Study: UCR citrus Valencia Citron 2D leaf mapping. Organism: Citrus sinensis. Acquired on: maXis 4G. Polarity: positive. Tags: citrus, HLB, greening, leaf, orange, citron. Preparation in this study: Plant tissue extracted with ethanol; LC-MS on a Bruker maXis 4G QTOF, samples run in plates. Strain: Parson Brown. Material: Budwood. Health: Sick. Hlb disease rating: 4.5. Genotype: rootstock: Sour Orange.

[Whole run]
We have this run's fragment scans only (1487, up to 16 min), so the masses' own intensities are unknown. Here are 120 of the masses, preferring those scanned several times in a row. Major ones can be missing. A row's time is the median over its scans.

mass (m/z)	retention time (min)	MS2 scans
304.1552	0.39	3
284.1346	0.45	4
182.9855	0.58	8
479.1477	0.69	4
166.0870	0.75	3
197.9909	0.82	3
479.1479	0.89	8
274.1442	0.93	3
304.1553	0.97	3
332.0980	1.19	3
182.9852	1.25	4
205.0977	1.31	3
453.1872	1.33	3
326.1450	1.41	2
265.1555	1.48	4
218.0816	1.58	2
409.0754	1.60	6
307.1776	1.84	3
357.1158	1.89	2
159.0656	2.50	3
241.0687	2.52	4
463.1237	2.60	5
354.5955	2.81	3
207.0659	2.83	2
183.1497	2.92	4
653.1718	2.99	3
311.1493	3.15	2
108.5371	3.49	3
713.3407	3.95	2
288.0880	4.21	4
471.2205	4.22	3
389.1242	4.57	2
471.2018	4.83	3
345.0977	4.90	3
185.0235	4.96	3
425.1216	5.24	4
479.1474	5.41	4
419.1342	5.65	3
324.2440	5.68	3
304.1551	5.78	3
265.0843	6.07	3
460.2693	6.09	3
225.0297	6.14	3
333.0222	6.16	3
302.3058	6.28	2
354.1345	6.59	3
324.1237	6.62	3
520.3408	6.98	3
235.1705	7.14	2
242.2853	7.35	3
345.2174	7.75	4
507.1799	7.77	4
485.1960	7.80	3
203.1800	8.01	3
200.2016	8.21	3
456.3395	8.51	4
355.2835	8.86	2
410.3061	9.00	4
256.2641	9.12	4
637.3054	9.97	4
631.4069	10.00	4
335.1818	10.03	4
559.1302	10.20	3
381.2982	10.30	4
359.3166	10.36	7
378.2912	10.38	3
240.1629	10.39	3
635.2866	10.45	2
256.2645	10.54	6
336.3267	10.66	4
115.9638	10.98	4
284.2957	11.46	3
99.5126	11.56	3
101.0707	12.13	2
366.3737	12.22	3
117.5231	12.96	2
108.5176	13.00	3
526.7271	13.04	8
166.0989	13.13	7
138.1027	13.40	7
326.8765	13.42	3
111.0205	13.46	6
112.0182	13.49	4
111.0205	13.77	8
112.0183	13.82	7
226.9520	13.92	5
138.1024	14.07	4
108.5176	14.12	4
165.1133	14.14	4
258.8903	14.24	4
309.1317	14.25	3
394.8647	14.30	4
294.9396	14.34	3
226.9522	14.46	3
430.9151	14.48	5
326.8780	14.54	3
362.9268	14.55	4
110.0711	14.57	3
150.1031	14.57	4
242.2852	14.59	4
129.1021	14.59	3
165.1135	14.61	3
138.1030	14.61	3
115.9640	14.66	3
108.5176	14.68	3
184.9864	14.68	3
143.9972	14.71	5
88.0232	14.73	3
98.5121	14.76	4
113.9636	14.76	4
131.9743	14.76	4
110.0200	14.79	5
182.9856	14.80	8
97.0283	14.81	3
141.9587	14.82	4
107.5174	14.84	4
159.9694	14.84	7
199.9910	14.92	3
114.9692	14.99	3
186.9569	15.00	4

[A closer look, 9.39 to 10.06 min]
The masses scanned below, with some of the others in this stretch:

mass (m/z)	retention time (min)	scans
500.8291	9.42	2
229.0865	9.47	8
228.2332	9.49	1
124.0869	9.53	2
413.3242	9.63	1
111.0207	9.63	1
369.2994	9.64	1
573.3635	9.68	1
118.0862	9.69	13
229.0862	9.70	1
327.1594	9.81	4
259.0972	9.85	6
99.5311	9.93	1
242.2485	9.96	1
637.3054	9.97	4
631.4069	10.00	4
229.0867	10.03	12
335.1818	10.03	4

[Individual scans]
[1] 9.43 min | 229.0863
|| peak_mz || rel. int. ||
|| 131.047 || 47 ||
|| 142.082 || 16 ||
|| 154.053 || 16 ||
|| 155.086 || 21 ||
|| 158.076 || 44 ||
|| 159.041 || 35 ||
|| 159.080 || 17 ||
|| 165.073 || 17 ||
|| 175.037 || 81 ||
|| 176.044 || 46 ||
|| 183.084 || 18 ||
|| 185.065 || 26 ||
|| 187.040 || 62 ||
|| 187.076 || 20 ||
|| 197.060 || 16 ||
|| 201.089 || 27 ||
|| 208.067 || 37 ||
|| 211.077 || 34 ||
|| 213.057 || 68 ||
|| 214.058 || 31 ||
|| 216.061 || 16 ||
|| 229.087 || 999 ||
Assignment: Ion formula C14H13O3+; adduct and structure open. A better scan would help confirm this.

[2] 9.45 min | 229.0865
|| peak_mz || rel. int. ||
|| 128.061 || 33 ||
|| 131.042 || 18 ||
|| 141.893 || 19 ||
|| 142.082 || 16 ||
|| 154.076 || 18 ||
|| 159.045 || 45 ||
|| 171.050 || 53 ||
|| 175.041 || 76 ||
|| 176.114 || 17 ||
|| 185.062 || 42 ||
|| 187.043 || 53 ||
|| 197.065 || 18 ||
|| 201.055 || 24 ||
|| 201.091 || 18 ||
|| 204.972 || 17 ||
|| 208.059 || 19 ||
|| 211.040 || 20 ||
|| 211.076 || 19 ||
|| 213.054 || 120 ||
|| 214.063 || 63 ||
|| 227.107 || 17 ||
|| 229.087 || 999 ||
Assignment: Ion formula C14H13O3+; adduct and structure open.

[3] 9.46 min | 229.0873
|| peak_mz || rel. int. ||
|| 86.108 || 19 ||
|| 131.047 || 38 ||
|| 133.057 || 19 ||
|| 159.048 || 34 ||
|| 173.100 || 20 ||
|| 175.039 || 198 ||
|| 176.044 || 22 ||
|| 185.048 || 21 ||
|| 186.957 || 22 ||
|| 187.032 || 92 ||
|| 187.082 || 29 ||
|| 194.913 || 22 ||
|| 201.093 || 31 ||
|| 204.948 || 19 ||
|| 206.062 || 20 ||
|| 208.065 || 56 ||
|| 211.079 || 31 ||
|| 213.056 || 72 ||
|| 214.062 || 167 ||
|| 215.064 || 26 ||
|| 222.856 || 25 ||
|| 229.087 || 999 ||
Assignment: Ion formula probably C14H13O3+.

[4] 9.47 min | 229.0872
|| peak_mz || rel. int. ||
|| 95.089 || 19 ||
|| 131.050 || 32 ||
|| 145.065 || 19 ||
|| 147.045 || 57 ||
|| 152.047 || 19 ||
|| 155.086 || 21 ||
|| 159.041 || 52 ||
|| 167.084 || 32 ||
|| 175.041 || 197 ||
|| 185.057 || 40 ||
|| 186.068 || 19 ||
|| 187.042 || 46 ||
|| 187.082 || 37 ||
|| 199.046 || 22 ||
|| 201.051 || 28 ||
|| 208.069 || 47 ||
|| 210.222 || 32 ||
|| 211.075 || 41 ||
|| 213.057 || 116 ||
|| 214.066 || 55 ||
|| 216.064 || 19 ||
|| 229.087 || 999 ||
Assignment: Ion formula C14H13O3+; adduct and structure open. A better scan would help confirm this.

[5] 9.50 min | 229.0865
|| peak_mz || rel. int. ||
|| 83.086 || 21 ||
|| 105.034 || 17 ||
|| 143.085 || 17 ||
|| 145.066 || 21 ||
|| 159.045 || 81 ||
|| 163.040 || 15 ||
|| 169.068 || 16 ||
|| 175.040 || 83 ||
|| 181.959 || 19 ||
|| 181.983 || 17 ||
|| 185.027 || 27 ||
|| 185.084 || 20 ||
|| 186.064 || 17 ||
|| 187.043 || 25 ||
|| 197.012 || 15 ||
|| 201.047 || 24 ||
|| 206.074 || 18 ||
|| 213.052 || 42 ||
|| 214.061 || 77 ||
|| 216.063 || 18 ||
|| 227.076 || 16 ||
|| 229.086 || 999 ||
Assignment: Ion formula C14H13O3+; adduct and structure open.

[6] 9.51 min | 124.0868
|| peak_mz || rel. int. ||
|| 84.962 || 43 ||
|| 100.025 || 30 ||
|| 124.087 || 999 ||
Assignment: Ion formula C6H10N3+; adduct and structure open. A better scan would help confirm this.

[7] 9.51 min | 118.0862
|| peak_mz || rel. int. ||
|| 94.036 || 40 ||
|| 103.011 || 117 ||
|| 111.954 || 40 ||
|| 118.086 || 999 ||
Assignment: Ion formula C5H12NO2+; adduct and structure open.

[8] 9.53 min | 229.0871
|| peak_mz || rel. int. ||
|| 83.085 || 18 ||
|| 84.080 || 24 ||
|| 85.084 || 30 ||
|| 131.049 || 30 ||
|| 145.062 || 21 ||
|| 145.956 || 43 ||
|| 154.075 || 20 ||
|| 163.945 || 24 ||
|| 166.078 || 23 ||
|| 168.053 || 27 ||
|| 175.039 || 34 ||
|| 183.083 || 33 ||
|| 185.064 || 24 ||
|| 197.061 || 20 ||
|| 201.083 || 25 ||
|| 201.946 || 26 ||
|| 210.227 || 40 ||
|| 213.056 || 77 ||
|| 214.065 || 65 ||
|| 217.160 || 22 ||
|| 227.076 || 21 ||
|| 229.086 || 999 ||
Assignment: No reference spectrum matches. Formula: undetermined. Neutral losses: CH4O to 197.061. Low-mass fragments fit 83.085 C6H11+.

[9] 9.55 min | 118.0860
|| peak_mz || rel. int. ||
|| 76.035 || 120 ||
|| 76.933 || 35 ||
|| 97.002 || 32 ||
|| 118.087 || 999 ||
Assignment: Ion formula probably C5H12NO2+.

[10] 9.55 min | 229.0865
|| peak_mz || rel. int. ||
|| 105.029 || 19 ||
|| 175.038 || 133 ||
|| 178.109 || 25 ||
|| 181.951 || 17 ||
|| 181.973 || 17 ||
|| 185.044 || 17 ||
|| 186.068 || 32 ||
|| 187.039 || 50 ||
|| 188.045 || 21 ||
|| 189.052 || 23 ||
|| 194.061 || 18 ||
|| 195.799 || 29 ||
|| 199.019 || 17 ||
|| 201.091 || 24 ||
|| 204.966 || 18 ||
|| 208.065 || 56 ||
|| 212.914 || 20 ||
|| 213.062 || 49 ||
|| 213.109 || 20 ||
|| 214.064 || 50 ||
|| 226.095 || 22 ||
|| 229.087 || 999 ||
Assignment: Ion formula probably C14H13O3+.

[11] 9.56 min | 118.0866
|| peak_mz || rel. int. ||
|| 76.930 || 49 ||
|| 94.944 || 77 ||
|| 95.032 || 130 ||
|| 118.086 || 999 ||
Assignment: Ion formula C5H12NO2+; adduct and structure open. A better scan would help confirm this.

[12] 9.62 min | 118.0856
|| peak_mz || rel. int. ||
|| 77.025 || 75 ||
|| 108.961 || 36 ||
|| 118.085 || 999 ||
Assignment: Ion formula C5H12NO2+; adduct and structure open. A better scan would help confirm this.

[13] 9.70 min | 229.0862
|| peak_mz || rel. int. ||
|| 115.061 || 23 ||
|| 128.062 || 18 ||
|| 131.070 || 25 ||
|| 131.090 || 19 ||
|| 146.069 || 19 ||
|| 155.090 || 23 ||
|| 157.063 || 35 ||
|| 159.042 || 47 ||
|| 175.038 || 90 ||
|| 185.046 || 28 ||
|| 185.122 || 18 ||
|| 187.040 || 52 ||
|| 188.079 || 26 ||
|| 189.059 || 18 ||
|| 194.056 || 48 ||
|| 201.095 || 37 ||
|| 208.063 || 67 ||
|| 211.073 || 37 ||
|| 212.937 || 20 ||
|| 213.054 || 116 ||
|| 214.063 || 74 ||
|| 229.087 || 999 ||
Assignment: Ion formula C14H13O3+; adduct and structure open.

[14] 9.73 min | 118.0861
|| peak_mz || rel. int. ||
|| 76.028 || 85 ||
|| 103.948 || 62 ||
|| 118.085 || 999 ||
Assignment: Ion formula C5H12NO2+; adduct and structure open. A better scan would help confirm this.

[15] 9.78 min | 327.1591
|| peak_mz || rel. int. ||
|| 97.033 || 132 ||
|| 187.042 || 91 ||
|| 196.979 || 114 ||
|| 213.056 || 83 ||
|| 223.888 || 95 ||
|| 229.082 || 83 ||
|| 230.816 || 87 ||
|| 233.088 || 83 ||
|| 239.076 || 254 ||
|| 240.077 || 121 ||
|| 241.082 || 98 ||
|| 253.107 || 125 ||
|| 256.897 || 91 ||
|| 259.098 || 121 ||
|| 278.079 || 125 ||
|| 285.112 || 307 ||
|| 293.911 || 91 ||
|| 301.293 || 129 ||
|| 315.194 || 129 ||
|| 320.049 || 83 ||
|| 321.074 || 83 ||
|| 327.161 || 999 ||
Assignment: Ion formula probably C20H23O4+.

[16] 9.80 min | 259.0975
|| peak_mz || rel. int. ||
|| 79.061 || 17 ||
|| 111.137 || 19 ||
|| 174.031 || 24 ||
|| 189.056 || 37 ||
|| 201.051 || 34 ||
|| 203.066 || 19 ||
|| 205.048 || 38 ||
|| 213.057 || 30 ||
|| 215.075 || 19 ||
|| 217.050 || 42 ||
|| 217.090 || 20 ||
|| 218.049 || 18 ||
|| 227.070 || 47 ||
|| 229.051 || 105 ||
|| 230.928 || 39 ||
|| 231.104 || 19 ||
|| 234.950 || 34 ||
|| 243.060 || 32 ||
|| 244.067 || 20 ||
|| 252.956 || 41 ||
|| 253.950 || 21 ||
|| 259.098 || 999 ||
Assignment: Ion formula probably C15H15O4+. May be an in-source fragment.

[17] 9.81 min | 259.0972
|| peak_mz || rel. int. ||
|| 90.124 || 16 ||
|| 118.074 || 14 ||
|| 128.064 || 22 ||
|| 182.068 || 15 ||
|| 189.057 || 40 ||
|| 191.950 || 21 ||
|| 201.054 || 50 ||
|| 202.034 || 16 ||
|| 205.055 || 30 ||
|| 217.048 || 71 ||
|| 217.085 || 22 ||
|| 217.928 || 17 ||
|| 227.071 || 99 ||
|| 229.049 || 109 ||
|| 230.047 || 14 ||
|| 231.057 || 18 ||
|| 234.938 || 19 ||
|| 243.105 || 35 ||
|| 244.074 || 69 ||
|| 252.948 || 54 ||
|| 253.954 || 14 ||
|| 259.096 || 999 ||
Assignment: Ion formula C15H15O4+; adduct and structure open. May be an in-source fragment.

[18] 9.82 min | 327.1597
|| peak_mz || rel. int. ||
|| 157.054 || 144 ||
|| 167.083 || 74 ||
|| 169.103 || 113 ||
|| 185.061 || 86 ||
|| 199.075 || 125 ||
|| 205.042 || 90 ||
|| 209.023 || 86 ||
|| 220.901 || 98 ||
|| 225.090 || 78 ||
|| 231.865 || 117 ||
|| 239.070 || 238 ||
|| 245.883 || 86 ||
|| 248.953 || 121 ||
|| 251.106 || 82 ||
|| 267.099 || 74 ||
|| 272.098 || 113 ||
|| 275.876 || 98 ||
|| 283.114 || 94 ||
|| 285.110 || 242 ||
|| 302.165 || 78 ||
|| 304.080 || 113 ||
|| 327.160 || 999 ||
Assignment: Ion formula probably C20H23O4+.

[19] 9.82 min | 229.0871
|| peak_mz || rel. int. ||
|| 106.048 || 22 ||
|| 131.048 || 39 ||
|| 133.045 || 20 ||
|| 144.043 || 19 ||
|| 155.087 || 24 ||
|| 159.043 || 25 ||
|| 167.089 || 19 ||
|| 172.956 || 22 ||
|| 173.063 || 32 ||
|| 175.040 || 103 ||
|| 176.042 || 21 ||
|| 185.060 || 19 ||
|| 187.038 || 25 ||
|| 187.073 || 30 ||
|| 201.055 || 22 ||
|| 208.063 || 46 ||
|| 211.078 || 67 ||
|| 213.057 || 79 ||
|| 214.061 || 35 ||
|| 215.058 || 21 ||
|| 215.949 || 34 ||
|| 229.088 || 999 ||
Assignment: Ion formula probably C14H13O3+.

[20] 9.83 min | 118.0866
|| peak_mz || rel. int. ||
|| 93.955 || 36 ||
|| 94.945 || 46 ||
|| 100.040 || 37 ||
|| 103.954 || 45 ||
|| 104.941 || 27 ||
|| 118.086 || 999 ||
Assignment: Ion formula probably C5H12NO2+.

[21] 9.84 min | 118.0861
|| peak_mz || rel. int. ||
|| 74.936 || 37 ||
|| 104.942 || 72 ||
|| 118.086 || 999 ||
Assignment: Ion formula C5H12NO2+; adduct and structure open. A better scan would help confirm this.

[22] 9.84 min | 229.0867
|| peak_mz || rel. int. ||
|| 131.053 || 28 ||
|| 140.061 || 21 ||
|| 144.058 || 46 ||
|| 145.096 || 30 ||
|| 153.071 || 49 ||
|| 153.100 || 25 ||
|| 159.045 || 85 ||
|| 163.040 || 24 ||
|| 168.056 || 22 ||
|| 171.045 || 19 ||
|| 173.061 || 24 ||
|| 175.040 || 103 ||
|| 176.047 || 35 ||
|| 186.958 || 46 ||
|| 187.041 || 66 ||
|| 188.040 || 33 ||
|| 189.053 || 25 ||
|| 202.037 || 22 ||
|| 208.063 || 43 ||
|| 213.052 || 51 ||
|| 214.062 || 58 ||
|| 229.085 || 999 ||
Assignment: Ion formula C14H13O3+; adduct and structure open.

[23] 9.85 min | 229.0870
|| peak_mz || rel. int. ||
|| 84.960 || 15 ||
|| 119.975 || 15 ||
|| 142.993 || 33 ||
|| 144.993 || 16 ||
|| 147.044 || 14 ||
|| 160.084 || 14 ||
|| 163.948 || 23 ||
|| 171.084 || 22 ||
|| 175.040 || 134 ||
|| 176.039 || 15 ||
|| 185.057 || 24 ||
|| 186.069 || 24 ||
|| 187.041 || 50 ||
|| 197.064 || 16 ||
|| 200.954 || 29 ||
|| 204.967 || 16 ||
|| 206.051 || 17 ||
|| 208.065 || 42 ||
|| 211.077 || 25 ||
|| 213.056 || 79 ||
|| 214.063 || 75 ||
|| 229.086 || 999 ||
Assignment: Ion formula probably C14H13O3+.

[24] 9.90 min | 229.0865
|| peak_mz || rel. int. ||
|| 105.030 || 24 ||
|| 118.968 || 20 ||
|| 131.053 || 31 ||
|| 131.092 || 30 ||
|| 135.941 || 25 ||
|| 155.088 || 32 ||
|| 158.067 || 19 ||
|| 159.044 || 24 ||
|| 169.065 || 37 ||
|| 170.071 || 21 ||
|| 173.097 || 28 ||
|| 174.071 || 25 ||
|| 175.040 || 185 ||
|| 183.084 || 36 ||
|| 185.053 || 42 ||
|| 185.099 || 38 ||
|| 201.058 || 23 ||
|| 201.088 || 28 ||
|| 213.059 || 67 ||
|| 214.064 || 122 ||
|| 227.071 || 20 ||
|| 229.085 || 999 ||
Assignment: Ion formula C14H13O3+; adduct and structure open.

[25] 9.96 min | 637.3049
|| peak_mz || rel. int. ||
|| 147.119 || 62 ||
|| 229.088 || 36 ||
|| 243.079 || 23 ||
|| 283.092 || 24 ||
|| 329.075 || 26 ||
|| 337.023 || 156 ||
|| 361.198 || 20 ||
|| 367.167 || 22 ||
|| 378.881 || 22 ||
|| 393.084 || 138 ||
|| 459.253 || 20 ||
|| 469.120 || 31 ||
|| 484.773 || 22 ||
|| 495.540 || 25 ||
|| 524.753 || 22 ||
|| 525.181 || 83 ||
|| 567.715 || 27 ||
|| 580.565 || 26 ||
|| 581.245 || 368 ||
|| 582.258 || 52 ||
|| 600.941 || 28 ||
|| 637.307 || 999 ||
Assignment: Ion formula probably C23H46N6NaO13+.

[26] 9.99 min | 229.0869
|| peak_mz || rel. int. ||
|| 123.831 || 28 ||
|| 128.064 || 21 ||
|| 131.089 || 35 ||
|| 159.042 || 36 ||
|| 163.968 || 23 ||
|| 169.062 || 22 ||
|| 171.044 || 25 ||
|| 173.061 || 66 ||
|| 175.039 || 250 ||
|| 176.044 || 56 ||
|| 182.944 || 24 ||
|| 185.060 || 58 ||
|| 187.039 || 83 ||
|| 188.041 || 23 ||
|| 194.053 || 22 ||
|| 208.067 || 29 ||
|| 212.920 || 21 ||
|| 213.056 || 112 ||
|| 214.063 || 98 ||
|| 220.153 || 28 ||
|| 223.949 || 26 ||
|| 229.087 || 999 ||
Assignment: Ion formula C14H13O3+; adduct and structure open.
Fragment ions: 229.087 = C14H13O3+ precursor; 213.056 = C13H9O3+ loss of CH4; 187.039 = C11H7O3+ loss of C3H6; 185.060 = C12H9O2+ loss of C2H4O; 175.039 = C10H7O3+ loss of C4H6; 173.061 = C11H9O2+ loss of C3H4O; 171.044 = C11H7O2+ loss of C3H6O
Chance of each structure for C14H14O4 [M+H-H2O]+: Marmesin, CC(C)(O)C1Cc2cc3ccc(=O)oc3cc2O1 (0.10); Aegelinol, CC1(C)Oc2cc3oc(=O)ccc3cc2CC1O (0.03); something else (0.87)

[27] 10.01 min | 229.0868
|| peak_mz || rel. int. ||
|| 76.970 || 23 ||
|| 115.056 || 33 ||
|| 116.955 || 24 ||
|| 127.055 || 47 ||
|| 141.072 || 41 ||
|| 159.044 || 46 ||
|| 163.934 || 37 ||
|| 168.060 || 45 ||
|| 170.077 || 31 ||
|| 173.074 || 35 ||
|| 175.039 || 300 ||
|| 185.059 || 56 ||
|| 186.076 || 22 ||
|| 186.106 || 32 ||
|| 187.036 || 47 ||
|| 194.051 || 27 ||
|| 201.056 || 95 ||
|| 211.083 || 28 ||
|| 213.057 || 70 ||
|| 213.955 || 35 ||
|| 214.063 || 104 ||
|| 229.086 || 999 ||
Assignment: Ion formula C14H13O3+; adduct and structure open.
Fragment ions: 229.086 = C14H13O3+ precursor; 201.056 = C12H9O3+ loss of C2H4; 185.059 = C12H9O2+ loss of C2H4O; 175.039 = C10H7O3+ loss of C4H6; 159.044 = C10H7O2+ loss of C4H6O; 127.055 = C10H7+
Chance of each structure: Marmesin, CC(C)(O)C1Cc2cc3ccc(=O)oc3cc2O1 as [M+H-H2O]+ (0.07); angenomalin, C=C(C)C1Cc2c(ccc3ccc(=O)oc23)O1 as [M+H]+ (0.03); something else (0.90)

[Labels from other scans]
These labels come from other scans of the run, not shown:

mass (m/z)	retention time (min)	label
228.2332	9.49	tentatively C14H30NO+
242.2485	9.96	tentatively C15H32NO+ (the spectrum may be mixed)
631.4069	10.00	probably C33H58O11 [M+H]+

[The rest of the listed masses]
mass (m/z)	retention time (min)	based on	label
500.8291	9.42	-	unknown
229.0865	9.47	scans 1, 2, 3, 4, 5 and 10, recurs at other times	probably C14H13O3+ (perhaps background, or a peak's tail)
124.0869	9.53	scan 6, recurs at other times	probably C6H10N3+ (perhaps background, or a peak's tail)
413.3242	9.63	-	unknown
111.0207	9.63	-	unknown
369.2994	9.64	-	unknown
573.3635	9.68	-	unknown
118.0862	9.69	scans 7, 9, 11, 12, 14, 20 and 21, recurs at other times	probably C5H12NO2+ (perhaps background, or a peak's tail)
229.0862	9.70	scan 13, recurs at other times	probably C14H13O3+ (perhaps background, or a peak's tail)
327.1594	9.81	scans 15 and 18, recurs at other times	tentatively C20H23O4+ (perhaps background, or a peak's tail)
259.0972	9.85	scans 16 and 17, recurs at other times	tentatively C15H15O4+ (perhaps background, or a peak's tail)
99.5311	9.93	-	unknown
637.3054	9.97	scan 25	tentatively C23H46N6NaO13+
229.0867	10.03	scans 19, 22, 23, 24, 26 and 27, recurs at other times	tentatively C14H13O3+ (perhaps background, or a peak's tail)
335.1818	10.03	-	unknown